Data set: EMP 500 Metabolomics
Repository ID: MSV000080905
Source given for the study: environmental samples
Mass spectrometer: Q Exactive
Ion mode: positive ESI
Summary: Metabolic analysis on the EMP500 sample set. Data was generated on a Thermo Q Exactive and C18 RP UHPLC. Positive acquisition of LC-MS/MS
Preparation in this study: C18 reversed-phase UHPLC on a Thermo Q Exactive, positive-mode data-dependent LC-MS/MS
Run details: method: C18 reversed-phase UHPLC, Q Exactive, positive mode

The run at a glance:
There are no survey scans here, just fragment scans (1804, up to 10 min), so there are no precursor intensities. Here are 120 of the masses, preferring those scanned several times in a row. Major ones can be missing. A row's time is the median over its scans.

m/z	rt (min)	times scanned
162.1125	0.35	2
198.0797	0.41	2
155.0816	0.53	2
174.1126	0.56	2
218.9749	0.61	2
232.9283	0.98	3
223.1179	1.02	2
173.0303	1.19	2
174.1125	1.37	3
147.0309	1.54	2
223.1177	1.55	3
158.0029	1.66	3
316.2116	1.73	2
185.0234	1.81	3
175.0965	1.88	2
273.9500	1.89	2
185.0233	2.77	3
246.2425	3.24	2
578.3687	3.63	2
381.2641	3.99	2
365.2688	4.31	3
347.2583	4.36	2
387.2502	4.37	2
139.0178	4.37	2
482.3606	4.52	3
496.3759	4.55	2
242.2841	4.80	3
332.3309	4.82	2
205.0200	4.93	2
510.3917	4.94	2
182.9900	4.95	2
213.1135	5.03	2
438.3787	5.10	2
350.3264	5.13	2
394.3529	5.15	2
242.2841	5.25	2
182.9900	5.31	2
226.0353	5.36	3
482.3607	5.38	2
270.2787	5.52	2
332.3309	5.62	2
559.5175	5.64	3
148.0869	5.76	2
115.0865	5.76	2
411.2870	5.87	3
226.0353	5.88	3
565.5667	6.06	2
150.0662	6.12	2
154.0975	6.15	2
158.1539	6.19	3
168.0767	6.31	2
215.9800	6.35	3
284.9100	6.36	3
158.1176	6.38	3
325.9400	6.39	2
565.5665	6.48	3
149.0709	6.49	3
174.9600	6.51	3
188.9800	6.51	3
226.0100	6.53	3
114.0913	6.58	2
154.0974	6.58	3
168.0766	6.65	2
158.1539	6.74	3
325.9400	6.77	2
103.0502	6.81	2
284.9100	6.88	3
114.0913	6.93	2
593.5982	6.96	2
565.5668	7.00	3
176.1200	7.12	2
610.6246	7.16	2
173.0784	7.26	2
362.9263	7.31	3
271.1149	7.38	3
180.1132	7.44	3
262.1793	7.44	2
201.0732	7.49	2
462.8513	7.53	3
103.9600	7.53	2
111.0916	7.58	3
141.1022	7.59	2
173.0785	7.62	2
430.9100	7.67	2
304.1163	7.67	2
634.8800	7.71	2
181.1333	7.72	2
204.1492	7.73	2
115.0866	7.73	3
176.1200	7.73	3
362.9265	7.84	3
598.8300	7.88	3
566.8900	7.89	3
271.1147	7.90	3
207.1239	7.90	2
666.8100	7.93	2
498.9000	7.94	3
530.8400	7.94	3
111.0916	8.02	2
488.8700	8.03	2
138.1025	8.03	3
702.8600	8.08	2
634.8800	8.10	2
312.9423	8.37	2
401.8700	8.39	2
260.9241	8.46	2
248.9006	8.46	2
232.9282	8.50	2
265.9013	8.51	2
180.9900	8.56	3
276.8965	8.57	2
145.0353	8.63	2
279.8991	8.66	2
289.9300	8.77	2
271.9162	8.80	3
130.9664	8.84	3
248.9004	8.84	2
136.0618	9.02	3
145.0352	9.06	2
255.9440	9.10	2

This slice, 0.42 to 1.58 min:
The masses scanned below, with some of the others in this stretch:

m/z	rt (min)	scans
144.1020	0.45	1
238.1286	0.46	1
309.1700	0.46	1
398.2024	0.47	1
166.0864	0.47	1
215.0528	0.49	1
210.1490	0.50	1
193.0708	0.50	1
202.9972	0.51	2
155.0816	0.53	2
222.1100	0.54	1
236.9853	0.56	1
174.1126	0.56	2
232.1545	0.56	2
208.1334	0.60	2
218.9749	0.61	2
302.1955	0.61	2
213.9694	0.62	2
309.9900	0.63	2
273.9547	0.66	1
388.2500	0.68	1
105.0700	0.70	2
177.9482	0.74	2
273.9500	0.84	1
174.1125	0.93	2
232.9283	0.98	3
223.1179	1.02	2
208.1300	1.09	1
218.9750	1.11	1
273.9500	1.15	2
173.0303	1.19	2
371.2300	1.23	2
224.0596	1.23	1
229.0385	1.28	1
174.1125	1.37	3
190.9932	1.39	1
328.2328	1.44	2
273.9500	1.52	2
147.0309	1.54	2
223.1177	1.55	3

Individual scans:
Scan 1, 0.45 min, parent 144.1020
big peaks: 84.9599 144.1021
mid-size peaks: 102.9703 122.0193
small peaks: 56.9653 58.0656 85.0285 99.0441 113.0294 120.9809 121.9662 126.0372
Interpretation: Tentative composition C7H14NO2+.

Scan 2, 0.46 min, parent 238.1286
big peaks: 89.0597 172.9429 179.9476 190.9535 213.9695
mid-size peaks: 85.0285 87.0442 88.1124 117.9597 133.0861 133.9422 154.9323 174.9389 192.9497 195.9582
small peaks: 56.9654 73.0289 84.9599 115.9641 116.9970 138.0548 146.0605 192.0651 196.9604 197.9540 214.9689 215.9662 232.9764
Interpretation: Tentative composition C9H20NO6+. Another ion of the same compound would help confirm this. Some main peaks are unassigned, so the spectrum may be mixed.

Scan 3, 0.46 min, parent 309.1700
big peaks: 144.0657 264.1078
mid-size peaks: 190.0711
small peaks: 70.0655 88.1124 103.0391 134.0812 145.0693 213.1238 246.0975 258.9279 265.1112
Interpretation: Low-mass fragments fit 144.0657 C6H10NO3+, 134.0812 C5H12NO3+.

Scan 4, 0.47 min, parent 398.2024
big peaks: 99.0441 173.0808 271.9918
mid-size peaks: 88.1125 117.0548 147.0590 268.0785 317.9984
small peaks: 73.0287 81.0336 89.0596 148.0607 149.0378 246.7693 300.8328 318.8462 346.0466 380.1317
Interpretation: Likely formula C17H27N5O6 ([M+H]+, ion C17H28N5O6+). This scan alone may not settle the call. Estimated probability 0.82.
Structure candidates for C17H27N5O6 [M+H]+, most likely first: CC(C)CC(NC(=O)C(CCC(=O)O)NC(=O)C(N)Cc1cnc[nH]1)C(=O)O 0.07; CCC(C)C(NC(=O)C(CCC(=O)O)NC(=O)C(N)Cc1cnc[nH]1)C(=O)O 0.05; other 0.88
Peak assignments: m/z 73.0287 C3H5O2+; m/z 81.0336 C5H5O+; m/z 88.1125 C5H14N+; m/z 89.0596 C4H9O2+; m/z 99.0441 C5H7O2+; m/z 117.0548 C5H9O3+; m/z 173.0808 C8H13O4+

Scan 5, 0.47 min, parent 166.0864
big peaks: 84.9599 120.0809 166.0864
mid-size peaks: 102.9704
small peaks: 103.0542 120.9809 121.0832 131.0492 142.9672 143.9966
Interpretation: Likely Phenylalanine, NC(Cc1ccccc1)C(=O)O (C9H11NO2, [M+H]+). Estimated probability 0.83.
Structure candidates for C9H11NO2 [M+H]+, most likely first: Phenylalanine, NC(Cc1ccccc1)C(=O)O 0.83; other 0.17
Peak assignments: m/z 120.0809 C8H10N+ phenylalanine immonium; m/z 166.0864 C9H12NO2+ precursor

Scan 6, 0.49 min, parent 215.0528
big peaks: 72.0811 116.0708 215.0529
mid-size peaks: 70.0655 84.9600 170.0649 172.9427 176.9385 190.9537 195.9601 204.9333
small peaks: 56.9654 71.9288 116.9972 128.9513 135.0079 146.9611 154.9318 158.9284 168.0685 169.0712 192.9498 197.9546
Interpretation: Unassigned.

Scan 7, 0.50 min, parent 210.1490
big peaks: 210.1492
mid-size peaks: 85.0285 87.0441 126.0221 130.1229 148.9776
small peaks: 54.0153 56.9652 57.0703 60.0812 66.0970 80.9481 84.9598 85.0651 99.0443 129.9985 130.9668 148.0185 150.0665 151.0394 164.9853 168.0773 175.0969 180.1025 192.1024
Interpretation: Ion formula C12H20NO2+; adduct and structure open. This scan alone may not settle the call.

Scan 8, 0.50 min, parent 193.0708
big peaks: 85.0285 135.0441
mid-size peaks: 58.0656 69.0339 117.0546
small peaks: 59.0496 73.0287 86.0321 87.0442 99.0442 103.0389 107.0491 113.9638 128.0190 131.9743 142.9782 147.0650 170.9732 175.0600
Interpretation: Likely formula C7H12O6 ([M+H]+, ion C7H13O6+). Estimated probability 0.80.
Peak assignments: m/z 69.0339 C4H5O+ (loss of C3H8O5); m/z 85.0285 C4H5O2+ (loss of C3H8O4); m/z 87.0442 C4H7O2+ (loss of C3H6O4); m/z 99.0442 C5H7O2+ (loss of C2H6O4); m/z 103.0389 C4H7O3+ (loss of C3H6O3); m/z 117.0546 C5H9O3+ (loss of C2H4O3); m/z 175.0600 C7H11O5+ (loss of H2O)

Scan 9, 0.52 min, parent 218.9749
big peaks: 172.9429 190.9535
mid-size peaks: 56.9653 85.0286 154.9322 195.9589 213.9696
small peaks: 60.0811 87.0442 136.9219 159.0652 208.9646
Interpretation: Likely inorganic or metal-containing ion. Estimated probability 0.80.

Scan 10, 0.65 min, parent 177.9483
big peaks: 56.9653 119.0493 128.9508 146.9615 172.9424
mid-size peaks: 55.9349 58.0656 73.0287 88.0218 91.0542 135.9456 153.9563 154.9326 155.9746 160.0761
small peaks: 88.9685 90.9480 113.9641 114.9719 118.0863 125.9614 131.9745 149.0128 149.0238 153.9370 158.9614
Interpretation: Likely inorganic or metal-containing ion. Estimated probability 0.80.

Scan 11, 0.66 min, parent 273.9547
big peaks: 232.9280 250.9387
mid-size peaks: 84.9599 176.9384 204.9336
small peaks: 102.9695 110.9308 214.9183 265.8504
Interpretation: Likely inorganic or metal-containing ion. Estimated probability 0.80.

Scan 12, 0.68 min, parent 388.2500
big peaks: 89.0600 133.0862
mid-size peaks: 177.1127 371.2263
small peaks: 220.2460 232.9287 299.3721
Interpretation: Low-mass fragments fit 133.0862 C6H13O3+, 89.0600 C4H9O2+. Commonly read as 133.0862 (polyethylene glycol unit), 89.0600 (polyethylene glycol unit), though other structures fit. Tentative formulas, best first: C20H38NO4S+ 0.77.

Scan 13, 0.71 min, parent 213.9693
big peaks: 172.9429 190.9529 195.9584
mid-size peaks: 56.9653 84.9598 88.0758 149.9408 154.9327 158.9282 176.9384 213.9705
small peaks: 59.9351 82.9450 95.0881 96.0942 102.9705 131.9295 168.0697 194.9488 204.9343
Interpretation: Likely inorganic or metal-containing ion. Estimated probability 0.80.

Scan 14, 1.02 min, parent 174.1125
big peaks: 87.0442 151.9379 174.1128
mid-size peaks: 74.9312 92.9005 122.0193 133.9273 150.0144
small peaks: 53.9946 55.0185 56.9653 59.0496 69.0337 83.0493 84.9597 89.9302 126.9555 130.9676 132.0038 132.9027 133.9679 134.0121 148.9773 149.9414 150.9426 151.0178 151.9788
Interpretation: Tentative composition C8H16NO3+. This scan alone may not settle the call. Some main peaks are unassigned, so the spectrum may be mixed.

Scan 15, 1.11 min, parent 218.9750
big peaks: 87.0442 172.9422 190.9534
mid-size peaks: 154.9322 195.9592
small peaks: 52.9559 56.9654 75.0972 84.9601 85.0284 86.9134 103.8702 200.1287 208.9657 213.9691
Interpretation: Likely inorganic or metal-containing ion. Estimated probability 0.80.

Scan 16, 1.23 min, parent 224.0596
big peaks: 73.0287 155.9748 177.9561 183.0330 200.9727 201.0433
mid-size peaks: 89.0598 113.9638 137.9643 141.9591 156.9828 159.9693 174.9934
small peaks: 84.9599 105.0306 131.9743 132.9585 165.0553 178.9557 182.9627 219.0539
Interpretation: Low-mass fragments fit 89.0598 C4H9O2+, 73.0287 C3H5O2+. Commonly read as 89.0598 (polyethylene glycol unit), though other structures fit.

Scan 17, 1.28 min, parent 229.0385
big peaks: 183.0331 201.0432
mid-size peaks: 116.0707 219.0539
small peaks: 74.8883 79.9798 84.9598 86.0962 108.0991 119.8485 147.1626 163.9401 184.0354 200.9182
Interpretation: Mass differences fit CO to 201.0432, CH2O2 to 183.0331. Tentative formulas, best first: C9H10ClN2O3+ 0.22; C7H9N4O3S+ 0.16.

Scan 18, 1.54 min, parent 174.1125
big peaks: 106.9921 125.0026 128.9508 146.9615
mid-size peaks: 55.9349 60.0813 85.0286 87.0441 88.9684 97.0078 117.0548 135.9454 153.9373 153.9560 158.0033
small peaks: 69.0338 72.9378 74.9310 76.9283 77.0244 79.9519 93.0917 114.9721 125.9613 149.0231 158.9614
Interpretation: Tentative composition C8H16NO3+. Some main peaks are unassigned, so the spectrum may be mixed.

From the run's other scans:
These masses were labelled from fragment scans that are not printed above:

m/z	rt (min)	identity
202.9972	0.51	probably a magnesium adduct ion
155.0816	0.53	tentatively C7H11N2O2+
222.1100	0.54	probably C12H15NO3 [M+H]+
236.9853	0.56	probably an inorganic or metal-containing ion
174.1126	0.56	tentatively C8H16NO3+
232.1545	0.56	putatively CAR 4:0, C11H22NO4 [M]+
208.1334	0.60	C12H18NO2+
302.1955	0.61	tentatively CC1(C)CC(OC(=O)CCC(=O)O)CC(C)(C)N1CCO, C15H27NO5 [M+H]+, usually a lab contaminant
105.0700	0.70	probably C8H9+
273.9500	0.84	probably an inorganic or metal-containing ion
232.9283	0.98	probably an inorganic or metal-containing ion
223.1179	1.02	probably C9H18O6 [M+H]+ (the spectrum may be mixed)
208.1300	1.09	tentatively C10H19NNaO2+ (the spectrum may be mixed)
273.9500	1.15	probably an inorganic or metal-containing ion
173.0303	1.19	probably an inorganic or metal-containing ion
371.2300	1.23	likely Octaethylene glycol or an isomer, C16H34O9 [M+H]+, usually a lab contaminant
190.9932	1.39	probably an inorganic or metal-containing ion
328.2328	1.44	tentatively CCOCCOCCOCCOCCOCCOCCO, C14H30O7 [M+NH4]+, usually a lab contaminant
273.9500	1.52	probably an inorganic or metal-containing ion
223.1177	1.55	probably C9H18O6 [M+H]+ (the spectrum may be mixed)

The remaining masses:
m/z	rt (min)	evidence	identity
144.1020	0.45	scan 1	tentatively C7H14NO2+
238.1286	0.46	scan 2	tentatively C9H20NO6+ (the spectrum may be mixed)
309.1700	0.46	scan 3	unlabelled
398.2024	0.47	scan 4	probably C17H27N5O6 [M+H]+
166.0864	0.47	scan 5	likely Phenylalanine, C9H11NO2 [M+H]+
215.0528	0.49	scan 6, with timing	probably [M+Na]+ of the molecule that gives 193.0708 (C7H12O6)
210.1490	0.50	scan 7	probably C12H20NO2+
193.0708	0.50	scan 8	probably C7H12O6 [M+H]+
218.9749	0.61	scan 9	probably an inorganic or metal-containing ion
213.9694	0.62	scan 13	probably an inorganic or metal-containing ion
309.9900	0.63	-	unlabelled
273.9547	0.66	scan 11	probably an inorganic or metal-containing ion
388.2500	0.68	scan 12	unlabelled
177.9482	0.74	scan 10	probably an inorganic or metal-containing ion
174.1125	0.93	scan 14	tentatively C8H16NO3+ (the spectrum may be mixed)
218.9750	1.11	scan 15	probably an inorganic or metal-containing ion
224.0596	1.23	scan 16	unlabelled
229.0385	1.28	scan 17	unlabelled
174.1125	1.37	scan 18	tentatively C8H16NO3+ (the spectrum may be mixed)
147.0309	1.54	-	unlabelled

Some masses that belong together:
- At 0.50 min, 2 masses probably come from one molecule, C7H12O6: 193.0708 [M+H]+ and 215.0528 [M+Na]+.